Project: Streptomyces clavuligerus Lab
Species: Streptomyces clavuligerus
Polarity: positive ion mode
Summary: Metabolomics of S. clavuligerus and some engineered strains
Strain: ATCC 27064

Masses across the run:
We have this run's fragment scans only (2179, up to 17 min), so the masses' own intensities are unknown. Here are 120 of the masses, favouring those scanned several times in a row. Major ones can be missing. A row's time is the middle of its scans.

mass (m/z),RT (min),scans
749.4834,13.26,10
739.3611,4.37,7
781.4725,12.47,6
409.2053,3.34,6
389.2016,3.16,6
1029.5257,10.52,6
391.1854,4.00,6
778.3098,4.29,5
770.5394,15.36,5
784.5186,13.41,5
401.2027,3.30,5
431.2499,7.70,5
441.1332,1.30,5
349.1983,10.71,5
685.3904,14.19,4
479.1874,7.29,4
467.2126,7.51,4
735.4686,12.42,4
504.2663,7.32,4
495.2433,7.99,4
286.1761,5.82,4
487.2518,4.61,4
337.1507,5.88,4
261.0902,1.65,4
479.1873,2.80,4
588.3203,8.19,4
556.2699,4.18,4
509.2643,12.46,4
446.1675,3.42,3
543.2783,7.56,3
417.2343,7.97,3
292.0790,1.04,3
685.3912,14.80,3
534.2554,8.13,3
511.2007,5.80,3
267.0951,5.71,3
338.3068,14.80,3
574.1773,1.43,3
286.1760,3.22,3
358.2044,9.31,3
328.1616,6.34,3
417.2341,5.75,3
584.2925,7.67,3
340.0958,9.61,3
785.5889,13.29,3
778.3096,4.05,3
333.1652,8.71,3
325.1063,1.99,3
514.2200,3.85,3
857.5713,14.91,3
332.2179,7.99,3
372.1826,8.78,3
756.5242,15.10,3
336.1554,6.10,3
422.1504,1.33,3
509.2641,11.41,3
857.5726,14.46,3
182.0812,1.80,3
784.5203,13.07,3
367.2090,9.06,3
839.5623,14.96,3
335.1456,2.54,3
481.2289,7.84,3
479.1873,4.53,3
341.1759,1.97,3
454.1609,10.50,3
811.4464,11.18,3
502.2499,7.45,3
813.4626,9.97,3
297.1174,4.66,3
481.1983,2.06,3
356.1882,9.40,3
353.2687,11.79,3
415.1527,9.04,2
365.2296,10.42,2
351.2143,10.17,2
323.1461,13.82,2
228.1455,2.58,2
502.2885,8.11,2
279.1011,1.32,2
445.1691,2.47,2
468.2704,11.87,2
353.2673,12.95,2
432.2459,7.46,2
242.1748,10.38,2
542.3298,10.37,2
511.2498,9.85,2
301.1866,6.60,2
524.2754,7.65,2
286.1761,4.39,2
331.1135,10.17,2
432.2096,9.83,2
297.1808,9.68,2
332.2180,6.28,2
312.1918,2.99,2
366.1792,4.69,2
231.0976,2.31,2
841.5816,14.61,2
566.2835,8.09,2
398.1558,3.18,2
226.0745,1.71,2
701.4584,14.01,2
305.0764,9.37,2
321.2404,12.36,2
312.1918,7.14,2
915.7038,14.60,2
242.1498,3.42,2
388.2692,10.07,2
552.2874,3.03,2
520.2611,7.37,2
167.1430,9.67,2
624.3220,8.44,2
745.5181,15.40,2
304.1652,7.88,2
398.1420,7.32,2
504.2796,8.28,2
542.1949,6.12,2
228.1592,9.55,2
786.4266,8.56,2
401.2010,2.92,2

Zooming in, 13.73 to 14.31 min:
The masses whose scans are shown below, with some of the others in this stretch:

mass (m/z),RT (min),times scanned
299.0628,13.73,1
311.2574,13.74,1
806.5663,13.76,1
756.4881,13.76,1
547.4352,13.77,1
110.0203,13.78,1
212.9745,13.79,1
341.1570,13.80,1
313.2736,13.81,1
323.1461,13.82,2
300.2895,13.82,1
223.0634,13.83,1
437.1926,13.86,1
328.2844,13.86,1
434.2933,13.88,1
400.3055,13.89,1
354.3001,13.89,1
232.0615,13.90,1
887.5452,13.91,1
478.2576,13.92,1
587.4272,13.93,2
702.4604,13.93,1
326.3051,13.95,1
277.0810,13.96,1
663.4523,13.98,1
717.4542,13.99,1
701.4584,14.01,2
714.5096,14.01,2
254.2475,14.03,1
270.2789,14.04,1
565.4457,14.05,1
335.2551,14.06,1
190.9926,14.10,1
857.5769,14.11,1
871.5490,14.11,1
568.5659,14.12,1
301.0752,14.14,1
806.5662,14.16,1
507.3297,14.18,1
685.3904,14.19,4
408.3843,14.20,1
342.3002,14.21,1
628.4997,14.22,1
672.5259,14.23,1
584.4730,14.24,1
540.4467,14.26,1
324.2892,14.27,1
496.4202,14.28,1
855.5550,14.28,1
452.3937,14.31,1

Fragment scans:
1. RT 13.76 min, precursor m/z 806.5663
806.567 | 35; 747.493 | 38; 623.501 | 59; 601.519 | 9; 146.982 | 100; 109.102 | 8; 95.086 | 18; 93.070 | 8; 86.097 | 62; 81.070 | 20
C44H82NNaO8P+; most likely C44H82NO8P as [M+Na]+. No structure assigned. Class: Glycerophospholipids.
Assigned peaks:
  81.070 = C6H9+
  86.097 = C5H12N+
  93.070 = C7H9+
  95.086 = C7H11+
  109.102 = C8H13+
  146.982 = C2H5NaO4P+
  747.493 = C41H73NaO8P+ (loss of C3H9N)
  806.567 = precursor

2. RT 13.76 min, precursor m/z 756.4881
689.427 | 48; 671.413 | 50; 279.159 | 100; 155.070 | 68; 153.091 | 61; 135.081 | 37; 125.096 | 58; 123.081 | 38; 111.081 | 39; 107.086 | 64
C40H70NO12+; most likely C40H66O12 as [M+NH4]+. No structure assigned.
Assigned peaks:
  107.086 = C8H11+
  111.081 = C7H11O+
  123.081 = C8H11O+
  125.096 = C8H13O+
  135.081 = C9H11O+
  153.091 = C9H13O2+
  155.070 = C8H11O3+
  279.159 = C16H23O4+
  689.427 = C39H61O10+

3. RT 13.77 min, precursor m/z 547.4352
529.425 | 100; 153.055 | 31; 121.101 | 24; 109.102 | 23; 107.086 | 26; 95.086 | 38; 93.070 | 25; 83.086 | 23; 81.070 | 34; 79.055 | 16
The ion is C34H59O5+.
Assigned peaks:
  79.055 = C6H7+
  81.070 = C6H9+
  83.086 = C6H11+
  93.070 = C7H9+
  95.086 = C7H11+
  107.086 = C8H11+
  109.102 = C8H13+
  121.101 = C9H13+
  153.055 = C8H9O3+
  529.425 = C34H57O4+ (loss of H2O)

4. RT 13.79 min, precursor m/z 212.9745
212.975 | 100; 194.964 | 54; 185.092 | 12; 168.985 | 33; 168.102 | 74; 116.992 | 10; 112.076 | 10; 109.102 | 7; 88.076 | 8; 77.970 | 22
Mass differences fit H2O to 194.964, CO2 to 168.985. Formula: undetermined. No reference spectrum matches.

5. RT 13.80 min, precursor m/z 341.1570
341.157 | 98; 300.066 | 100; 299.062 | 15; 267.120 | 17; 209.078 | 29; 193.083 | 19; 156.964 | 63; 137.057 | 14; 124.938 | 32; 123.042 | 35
The ion is C15H26NaO7+. This scan alone may not settle the call.

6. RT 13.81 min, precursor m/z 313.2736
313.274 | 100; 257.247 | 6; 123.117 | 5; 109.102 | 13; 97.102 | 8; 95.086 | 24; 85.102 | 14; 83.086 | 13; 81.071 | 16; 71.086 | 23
Likely the lipid MG 16:0 (C19H38O4, [M+H-H2O]+).
Assigned peaks:
  71.086 = C5H11+
  81.071 = C6H9+
  83.086 = C6H11+
  85.102 = C6H13+
  95.086 = C7H11+
  97.102 = C7H13+
  109.102 = C8H13+
  123.117 = C9H15+
  257.247 = C16H33O2+ (loss of C3H4O)
  313.274 = precursor

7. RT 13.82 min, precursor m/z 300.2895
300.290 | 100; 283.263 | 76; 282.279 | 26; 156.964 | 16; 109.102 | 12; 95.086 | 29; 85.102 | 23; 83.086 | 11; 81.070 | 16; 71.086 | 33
[M+H]+ of C18H37NO2; probably Palmitoylethanolamide, CCCCCCCCCCCCCCCC(=O)NCCO or a near isomer. Class: Organonitrogen compounds.
Assigned peaks:
  71.086 = C5H11+
  81.070 = C6H9+
  83.086 = C6H11+
  85.102 = C6H13+
  95.086 = C7H11+
  109.102 = C8H13+
  282.279 = C18H36NO+ (loss of H2O)
  283.263 = C18H35O2+ (loss of NH3)
  300.290 = precursor

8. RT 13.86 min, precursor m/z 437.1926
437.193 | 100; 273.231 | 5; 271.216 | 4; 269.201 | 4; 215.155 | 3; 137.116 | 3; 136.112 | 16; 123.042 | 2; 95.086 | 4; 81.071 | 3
Low-mass fragments fit 136.112 C9H14N+, 95.086 C7H11+. Formula: undetermined. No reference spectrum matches.

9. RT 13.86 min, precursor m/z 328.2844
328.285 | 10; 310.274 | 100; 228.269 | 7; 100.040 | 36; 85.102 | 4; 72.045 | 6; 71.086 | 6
The ion is C19H38NO3+.
Assigned peaks:
  71.086 = C5H11+
  72.045 = C3H6NO+
  85.102 = C6H13+
  100.040 = C4H6NO2+
  228.269 = C15H34N+
  310.274 = C19H36NO2+ (loss of H2O)
  328.285 = precursor
Ranked candidates for C19H37NO3 [M+H]+:
  4-oxo-4-(pentadecylamino)butanoic acid, CCCCCCCCCCCCCCCNC(=O)CCC(=O)O 12%
  N-(2-hydroxyethyl)-2-tetradecyloxirane-2-carboxamide, CCCCCCCCCCCCCCC1(C(=O)NCCO)CO1 5%
  none of these 83%

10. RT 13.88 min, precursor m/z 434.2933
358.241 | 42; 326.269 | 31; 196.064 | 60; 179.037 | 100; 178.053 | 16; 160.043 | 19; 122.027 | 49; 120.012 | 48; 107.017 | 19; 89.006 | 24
[M+H]+ of C22H43NO5S; a weak lead is CCCCCCCCCCCCCCCC(=O)NC(CSCC(O)CO)C(=O)O or something close to it. Class: Carboxylic acids and derivatives.
Assigned peaks:
  89.006 = C3H5OS+
  107.017 = C3H7O2S+
  120.012 = C3H6NO2S+
  122.027 = C3H8NO2S+
  160.043 = C6H10NO2S+
  178.053 = C6H12NO3S+
  179.037 = C6H11O4S+
  196.064 = C6H14NO4S+
  326.269 = C19H36NO3+
  358.241 = C19H36NO3S+ (loss of C3H8O2)
Ranked candidates for C22H43NO5S [M+H]+:
  CCCCCCCCCCCCCCCC(=O)NC(CSCC(O)CO)C(=O)O 32%
  CCCCCCCCCCCCCCCC(=O)NC(CSC(CO)CO)C(=O)O 9%
  none of these 59%

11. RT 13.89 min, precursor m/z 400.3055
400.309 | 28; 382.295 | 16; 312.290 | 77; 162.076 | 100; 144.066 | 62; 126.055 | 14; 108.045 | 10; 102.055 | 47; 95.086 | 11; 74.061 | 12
C22H42NO5+; most likely C22H41NO5 as [M+H]+. No structure assigned.
Assigned peaks:
  74.061 = C3H8NO+
  95.086 = C7H11+
  102.055 = C4H8NO2+
  108.045 = C6H6NO+
  126.055 = C6H8NO2+
  144.066 = C6H10NO3+
  162.076 = C6H12NO4+
  312.290 = C19H38NO2+ (loss of C3H4O3)
  382.295 = C22H40NO4+ (loss of H2O)
  400.309 = precursor

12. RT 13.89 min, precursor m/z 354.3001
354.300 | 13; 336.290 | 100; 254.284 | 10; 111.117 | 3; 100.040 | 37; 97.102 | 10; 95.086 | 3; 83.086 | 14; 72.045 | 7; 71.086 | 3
C21H40NO3+; most likely C21H39NO3 as [M+H]+. No structure assigned. Class: Fatty Acyls.
Assigned peaks:
  72.045 = C3H6NO+
  83.086 = C6H11+
  97.102 = C7H13+
  100.040 = C4H6NO2+
  254.284 = C17H36N+
  336.290 = C21H38NO2+ (loss of H2O)
  354.300 = precursor
Ranked candidates for C21H39NO3 [M+H]+:
  CCCCCCCCC=CCCCCCCCNC(=O)CCC(=O)O (in silico) 20%
  none of these 80%

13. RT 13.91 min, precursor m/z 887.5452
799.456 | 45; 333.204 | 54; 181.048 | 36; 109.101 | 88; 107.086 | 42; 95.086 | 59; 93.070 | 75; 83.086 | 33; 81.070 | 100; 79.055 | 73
Low-mass fragments fit 109.101 C8H13+, 107.086 C8H11+, 95.086 C7H11+, 93.070 C7H9+, 83.086 C6H11+, 81.070 C6H9+, 79.055 C6H7+. Formula: undetermined. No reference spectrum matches.

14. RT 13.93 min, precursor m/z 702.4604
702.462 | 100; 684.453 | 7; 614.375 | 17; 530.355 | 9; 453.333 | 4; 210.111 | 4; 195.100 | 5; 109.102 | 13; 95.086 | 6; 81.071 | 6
Low-mass fragments fit 109.102 C8H13+, 95.086 C7H11+, 81.071 C6H9+. Formula: undetermined. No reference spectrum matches.

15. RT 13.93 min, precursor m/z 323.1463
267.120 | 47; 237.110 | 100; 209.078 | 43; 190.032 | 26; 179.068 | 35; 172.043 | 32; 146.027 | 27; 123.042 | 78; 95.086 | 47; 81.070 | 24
Ion formula probably C15H24NaO6+. This ion alone may not settle the call.
Assigned peaks:
  81.070 = C6H9+
  95.086 = C7H11+
  123.042 = C5H8NaO2+
  179.068 = C8H12NaO3+
  209.078 = C9H14NaO4+
  237.110 = C11H18NaO4+ (loss of C4H6O2)
  267.120 = C12H20NaO5+ (loss of C3H4O)

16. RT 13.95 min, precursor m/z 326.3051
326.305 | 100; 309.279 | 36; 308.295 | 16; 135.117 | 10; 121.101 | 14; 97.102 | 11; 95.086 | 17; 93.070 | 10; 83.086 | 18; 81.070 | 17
Tentatively the lipid NAE 18:1 (C20H39NO2, [M+H]+).
Assigned peaks:
  81.070 = C6H9+
  83.086 = C6H11+
  93.070 = C7H9+
  95.086 = C7H11+
  97.102 = C7H13+
  121.101 = C9H13+
  135.117 = C10H15+
  308.295 = C20H38NO+ (loss of H2O)
  309.279 = C20H37O2+ (loss of NH3)
  326.305 = precursor

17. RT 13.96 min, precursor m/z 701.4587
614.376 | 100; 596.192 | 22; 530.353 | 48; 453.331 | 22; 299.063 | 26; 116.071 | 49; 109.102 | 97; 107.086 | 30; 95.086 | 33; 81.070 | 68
Low-mass fragments fit 116.071 C5H10NO2+, 109.102 C8H13+, 107.086 C8H11+, 95.086 C7H11+, 81.070 C6H9+. Formula: undetermined. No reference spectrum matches.

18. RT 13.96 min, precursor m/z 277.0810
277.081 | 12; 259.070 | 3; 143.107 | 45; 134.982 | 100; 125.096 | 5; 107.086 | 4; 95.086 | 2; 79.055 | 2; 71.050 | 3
C9H19NaO6P+; most likely C9H19O6P as [M+Na]+. No structure assigned.
Assigned peaks:
  125.096 = C8H13O+
  134.982 = CH5NaO4P+
  143.107 = C8H15O2+
  277.081 = precursor

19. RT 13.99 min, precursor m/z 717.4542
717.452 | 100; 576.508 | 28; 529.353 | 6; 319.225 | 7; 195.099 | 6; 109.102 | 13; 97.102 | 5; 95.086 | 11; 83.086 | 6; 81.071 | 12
Low-mass fragments fit 109.102 C8H13+, 97.102 C7H13+, 95.086 C7H11+, 83.086 C6H11+. Formula: undetermined. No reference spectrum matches.

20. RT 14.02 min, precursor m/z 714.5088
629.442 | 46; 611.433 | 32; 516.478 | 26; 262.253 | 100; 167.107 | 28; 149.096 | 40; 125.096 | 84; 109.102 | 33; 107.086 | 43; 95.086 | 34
Low-mass fragments fit 167.107 C10H15O2+, 149.096 C10H13O+, 125.096 C8H13O+, 109.102 C8H13+, 107.086 C8H11+, 95.086 C7H11+. Candidate ion formulas, none certain: C39H73NO8P+, score 0.23. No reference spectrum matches.

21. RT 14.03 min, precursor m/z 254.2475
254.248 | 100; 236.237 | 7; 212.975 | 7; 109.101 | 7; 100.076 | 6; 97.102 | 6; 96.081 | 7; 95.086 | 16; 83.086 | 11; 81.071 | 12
The ion is C16H32NO+.
Assigned peaks:
  81.071 = C6H9+
  83.086 = C6H11+
  95.086 = C7H11+
  96.081 = C6H10N+
  97.102 = C7H13+
  100.076 = C5H10NO+
  109.101 = C8H13+
  236.237 = C16H30N+ (loss of H2O)
  254.248 = precursor

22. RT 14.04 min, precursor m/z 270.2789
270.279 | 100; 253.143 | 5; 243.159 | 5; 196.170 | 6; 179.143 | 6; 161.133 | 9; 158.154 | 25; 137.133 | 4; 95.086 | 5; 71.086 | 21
Ion formula probably C17H36NO+.
Assigned peaks:
  71.086 = C5H11+
  95.086 = C7H11+
  137.133 = C10H17+
  158.154 = C9H20NO+
  270.279 = precursor

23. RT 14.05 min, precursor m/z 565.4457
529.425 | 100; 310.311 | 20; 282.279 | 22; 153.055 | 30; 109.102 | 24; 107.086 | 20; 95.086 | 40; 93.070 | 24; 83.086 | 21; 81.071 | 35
C34H61O6+; most likely C34H60O6 as [M+H]+. No structure assigned.
Assigned peaks:
  81.071 = C6H9+
  83.086 = C6H11+
  93.070 = C7H9+
  95.086 = C7H11+
  107.086 = C8H11+
  109.102 = C8H13+
  153.055 = C8H9O3+
  529.425 = C34H57O4+ (loss of 2 H2O)

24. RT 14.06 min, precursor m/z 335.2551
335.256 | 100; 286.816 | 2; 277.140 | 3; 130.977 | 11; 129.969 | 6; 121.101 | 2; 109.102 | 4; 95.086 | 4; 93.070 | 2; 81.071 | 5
The ion is C19H36NaO3+. This ion alone may not settle the call.

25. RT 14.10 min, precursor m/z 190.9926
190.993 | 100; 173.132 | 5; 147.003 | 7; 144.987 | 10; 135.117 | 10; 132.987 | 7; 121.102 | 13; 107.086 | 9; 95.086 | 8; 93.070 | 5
Mass differences fit CO2 to 147.003, CH2O2 to 144.987. Formula: undetermined. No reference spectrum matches.

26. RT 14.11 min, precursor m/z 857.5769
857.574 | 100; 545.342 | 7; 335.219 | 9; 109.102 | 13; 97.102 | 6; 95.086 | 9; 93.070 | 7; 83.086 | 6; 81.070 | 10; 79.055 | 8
Low-mass fragments fit 109.102 C8H13+, 95.086 C7H11+, 93.070 C7H9+, 81.070 C6H9+. Formula: undetermined. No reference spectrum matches.

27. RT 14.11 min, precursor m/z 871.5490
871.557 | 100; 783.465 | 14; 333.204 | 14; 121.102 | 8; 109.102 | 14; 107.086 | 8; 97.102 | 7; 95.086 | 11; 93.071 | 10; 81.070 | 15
Low-mass fragments fit 109.102 C8H13+, 107.086 C8H11+, 97.102 C7H13+, 95.086 C7H11+, 93.071 C7H9+, 81.070 C6H9+. Formula: undetermined. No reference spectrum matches.

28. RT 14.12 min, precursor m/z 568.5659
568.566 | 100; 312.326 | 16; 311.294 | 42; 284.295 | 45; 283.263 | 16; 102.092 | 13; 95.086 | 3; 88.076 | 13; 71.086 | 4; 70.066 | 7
The ion is C36H74NO3+. Class: Fatty Acyls.
Assigned peaks:
  71.086 = C5H11+
  95.086 = C7H11+
  283.263 = C18H35O2+
  284.295 = C18H38NO+
  311.294 = C20H39O2+
  312.326 = C20H42NO+
  568.566 = precursor

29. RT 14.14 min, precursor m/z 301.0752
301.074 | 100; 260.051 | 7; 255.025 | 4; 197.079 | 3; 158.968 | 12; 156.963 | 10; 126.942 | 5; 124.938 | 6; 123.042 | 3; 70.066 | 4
Low-mass fragments fit 70.066 C4H8N+. Possible markers: 70.066 (proline immonium). Formula: undetermined. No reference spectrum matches.

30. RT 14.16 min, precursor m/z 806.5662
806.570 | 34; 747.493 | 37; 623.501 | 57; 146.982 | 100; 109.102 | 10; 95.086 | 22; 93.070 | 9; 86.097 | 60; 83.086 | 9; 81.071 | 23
C44H82NNaO8P+; most likely C44H82NO8P as [M+Na]+. No structure assigned. Class: Glycerophospholipids.
Assigned peaks:
  81.071 = C6H9+
  83.086 = C6H11+
  86.097 = C5H12N+
  93.070 = C7H9+
  95.086 = C7H11+
  109.102 = C8H13+
  146.982 = C2H5NaO4P+
  747.493 = C41H73NaO8P+ (loss of C3H9N)
  806.570 = precursor

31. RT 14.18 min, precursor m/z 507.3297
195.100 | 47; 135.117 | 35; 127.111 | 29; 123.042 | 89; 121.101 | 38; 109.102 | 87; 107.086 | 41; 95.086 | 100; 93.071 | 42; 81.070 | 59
Low-mass fragments fit 135.117 C10H15+, 121.101 C9H13+, 109.102 C8H13+, 107.086 C8H11+, 95.086 C7H11+, 93.071 C7H9+, 81.070 C6H9+. Candidate ion formulas, none certain: C27H48NaO7+, score 0.15. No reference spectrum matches.

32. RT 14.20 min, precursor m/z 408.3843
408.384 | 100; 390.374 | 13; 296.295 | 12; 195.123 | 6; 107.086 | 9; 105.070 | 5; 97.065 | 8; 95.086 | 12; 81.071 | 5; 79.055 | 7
Mass differences fit H2O to 390.374. Low-mass fragments fit 107.086 C8H11+, 105.070 C8H9+, 97.065 C6H9O+, 95.086 C7H11+, 81.071 C6H9+. Formula: undetermined. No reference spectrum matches.

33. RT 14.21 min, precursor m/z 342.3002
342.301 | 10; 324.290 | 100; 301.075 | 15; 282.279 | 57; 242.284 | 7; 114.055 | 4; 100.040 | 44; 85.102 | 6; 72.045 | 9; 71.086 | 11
[M+H]+ of C20H39NO3; probably 4-(hexadecylamino)-4-oxobutanoic acid, CCCCCCCCCCCCCCCCNC(=O)CCC(=O)O or a near isomer. Class: Fatty Acyls.
Assigned peaks:
  71.086 = C5H11+
  72.045 = C3H6NO+
  85.102 = C6H13+
  100.040 = C4H6NO2+
  242.284 = C16H36N+
  282.279 = C18H36NO+ (loss of C2H4O2)
  324.290 = C20H38NO2+ (loss of H2O)
  342.301 = precursor

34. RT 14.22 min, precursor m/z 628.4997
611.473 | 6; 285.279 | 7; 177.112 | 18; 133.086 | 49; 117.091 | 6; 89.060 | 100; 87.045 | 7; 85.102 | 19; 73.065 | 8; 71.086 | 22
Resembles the [M+NH4]+ spectrum of Polidocanol (CCCCCCCCCCCCOCCOCCOCCOCCOCCOCCOCCOCCOCCO, m/z 600.4681); the precursor differs by +C2H4. Ion C32H70NO10+, neutral C32H66O10. Suggests C2H4 more (chain two carbons longer, or two methyls).
Assigned peaks:
  71.086 = C5H11+
  73.065 = C4H9O+
  85.102 = C6H13+
  87.045 = C4H7O2+
  89.060 = C4H9O2+
  117.091 = C6H13O2+
  133.086 = C6H13O3+
  177.112 = C8H17O4+
  285.279 = C18H37O2+
  611.473 = C32H67O10+ (loss of NH3)

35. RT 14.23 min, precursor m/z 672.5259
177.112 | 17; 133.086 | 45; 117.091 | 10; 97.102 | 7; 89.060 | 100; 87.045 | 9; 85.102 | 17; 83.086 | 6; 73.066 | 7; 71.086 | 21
[M+NH4]+ of C34H70O11; a weak lead is CCCCCCCCCCCCCCOCCOCCOCCOCCOCCOCCOCCOCCOCCOCCO or something close to it. Class: Organooxygen compounds.
Assigned peaks:
  71.086 = C5H11+
  73.066 = C4H9O+
  83.086 = C6H11+
  85.102 = C6H13+
  87.045 = C4H7O2+
  89.060 = C4H9O2+
  97.102 = C7H13+
  117.091 = C6H13O2+
  133.086 = C6H13O3+
  177.112 = C8H17O4+

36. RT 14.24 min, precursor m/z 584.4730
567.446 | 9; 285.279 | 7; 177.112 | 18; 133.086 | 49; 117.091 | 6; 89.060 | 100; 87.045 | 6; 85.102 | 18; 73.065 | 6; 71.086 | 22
[M+NH4]+ of C30H62O9; a weak lead is CCCCCCCCCCCCCCOCCOCCOCCOCCOCCOCCOCCOCCO or something close to it. Class: Organooxygen compounds.
Assigned peaks:
  71.086 = C5H11+
  73.065 = C4H9O+
  85.102 = C6H13+
  87.045 = C4H7O2+
  89.060 = C4H9O2+
  117.091 = C6H13O2+
  133.086 = C6H13O3+
  177.112 = C8H17O4+
  285.279 = C18H37O2+
  567.446 = C30H63O9+ (loss of NH3)

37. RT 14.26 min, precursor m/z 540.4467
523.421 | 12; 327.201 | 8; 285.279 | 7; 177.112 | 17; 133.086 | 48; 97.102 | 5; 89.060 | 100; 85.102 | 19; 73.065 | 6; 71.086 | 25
[M+NH4]+ of C28H58O8; a weak lead is CCCCCCCCCCCCCCOCCOCCOCCOCCOCCOCCOCCO or something close to it. Class: Organooxygen compounds.
Assigned peaks:
  71.086 = C5H11+
  73.065 = C4H9O+
  85.102 = C6H13+
  97.102 = C7H13+
  285.279 = C18H37O2+
  327.201 = C14H31O8+
  523.421 = C28H59O8+ (loss of NH3)

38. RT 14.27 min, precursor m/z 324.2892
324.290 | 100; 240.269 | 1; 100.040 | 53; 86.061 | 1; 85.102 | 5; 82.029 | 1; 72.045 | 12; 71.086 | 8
Elutes with scan 33, and together they fit one molecule, C20H39NO3, as [M+H]+ there and [M+H-H2O]+ here. That would make the ion C20H38NO2+.
Assigned peaks:
  71.086 = C5H11+
  72.045 = C3H6NO+
  85.102 = C6H13+
  100.040 = C4H6NO2+
  324.290 = precursor

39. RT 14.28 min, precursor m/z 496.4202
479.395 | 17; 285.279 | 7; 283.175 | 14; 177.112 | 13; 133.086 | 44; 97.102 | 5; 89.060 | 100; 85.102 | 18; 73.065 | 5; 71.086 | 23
[M+NH4]+ of C26H54O7; a weak lead is 3,6,9,12,15,18-Hexaoxadotriacontan-1-ol, CCCCCCCCCCCCCCOCCOCCOCCOCCOCCOCCO or something close to it. Class: Organooxygen compounds.
Assigned peaks:
  71.086 = C5H11+
  73.065 = C4H9O+
  85.102 = C6H13+
  97.102 = C7H13+
  283.175 = C12H27O7+
  479.395 = C26H55O7+ (loss of NH3)

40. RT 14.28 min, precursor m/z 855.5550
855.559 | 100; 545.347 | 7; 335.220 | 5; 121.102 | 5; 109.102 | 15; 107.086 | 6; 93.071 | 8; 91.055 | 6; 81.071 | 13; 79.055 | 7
Low-mass fragments fit 109.102 C8H13+, 107.086 C8H11+, 93.071 C7H9+, 81.071 C6H9+, 79.055 C6H7+. Formula: undetermined. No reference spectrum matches.

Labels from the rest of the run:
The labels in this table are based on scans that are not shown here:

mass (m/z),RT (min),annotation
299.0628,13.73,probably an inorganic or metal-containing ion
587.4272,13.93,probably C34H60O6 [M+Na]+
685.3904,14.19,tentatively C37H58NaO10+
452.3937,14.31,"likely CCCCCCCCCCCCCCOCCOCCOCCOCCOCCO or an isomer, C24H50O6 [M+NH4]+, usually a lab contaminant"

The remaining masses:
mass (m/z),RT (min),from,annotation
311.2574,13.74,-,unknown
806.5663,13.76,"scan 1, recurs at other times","probably C44H82NO8P [M+Na]+ (perhaps background, or a peak's tail)"
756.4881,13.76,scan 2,probably C40H66O12 [M+NH4]+
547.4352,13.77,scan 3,C34H59O5+
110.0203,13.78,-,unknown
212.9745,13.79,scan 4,unknown
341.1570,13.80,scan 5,probably C15H26NaO7+
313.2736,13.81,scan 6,"likely MG 16:0, C19H38O4 [M+H-H2O]+"
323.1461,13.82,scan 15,tentatively C15H24NaO6+
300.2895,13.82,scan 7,"likely Palmitoylethanolamide or an isomer, C18H37NO2 [M+H]+"
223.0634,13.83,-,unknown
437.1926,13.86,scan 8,unknown
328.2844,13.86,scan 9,C19H38NO3+
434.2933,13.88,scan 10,"tentatively CCCCCCCCCCCCCCCC(=O)NC(CSCC(O)CO)C(=O)O or an isomer, C22H43NO5S [M+H]+"
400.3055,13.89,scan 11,probably C22H41NO5 [M+H]+
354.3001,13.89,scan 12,probably C21H39NO3 [M+H]+
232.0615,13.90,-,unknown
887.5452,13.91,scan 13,unknown
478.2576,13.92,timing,probably [M+2Na-H]+ of the molecule that gives 434.2933 (tentatively CCCCCCCCCCCCCCCC(=O)NC(CSCC(O)CO)C(=O)O or an isomer)
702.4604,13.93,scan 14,unknown
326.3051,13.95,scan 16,"tentatively NAE 18:1, C20H39NO2 [M+H]+"
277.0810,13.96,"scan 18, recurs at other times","probably C9H19O6P [M+Na]+ (perhaps background, or a peak's tail)"
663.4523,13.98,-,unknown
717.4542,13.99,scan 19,unknown
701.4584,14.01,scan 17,unknown
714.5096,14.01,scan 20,unknown
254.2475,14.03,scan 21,C16H32NO+
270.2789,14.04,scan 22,tentatively C17H36NO+
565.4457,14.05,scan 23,probably C34H60O6 [M+H]+
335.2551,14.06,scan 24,probably C19H36NaO3+
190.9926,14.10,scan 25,unknown
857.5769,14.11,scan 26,unknown
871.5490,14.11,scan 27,unknown
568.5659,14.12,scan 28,C36H74NO3+
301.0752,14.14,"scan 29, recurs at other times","unknown (perhaps background, or a peak's tail)"
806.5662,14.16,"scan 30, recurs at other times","probably C44H82NO8P [M+Na]+ (perhaps background, or a peak's tail)"
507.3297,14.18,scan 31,unknown
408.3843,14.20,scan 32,unknown
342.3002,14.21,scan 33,"likely 4-(hexadecylamino)-4-oxobutanoic acid or an isomer, C20H39NO3 [M+H]+"
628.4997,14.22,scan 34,"probably C32H66O10 [M+NH4]+, in a PEG-type series, so probably a contaminant"
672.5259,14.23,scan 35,"tentatively CCCCCCCCCCCCCCOCCOCCOCCOCCOCCOCCOCCOCCOCCOCCO or an isomer, C34H70O11 [M+NH4]+, usually a lab contaminant"
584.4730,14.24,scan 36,"tentatively CCCCCCCCCCCCCCOCCOCCOCCOCCOCCOCCOCCOCCO or an isomer, C30H62O9 [M+NH4]+, usually a lab contaminant"
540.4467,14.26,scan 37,"tentatively CCCCCCCCCCCCCCOCCOCCOCCOCCOCCOCCOCCO or an isomer, C28H58O8 [M+NH4]+, usually a lab contaminant"
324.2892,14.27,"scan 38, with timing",probably [M+H-H2O]+ of the molecule that gives 342.3002 (likely 4-(hexadecylamino)-4-oxobutanoic acid or an isomer)
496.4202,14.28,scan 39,"tentatively 3,6,9,12,15,18-Hexaoxadotriacontan-1-ol or an isomer, C26H54O7 [M+NH4]+, usually a lab contaminant"
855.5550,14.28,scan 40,unknown

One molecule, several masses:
- At 13.88 min, 2 masses probably come from one molecule, tentatively CCCCCCCCCCCCCCCC(=O)NC(CSCC(O)CO)C(=O)O or an isomer (C22H43NO5S): 434.2933 [M+H]+ and 478.2576 [M+2Na-H]+.
- At 14.21 min, 2 masses probably come from one molecule, likely 4-(hexadecylamino)-4-oxobutanoic acid or an isomer (C20H39NO3): 342.3002 [M+H]+ and 324.2892 [M+H-H2O]+.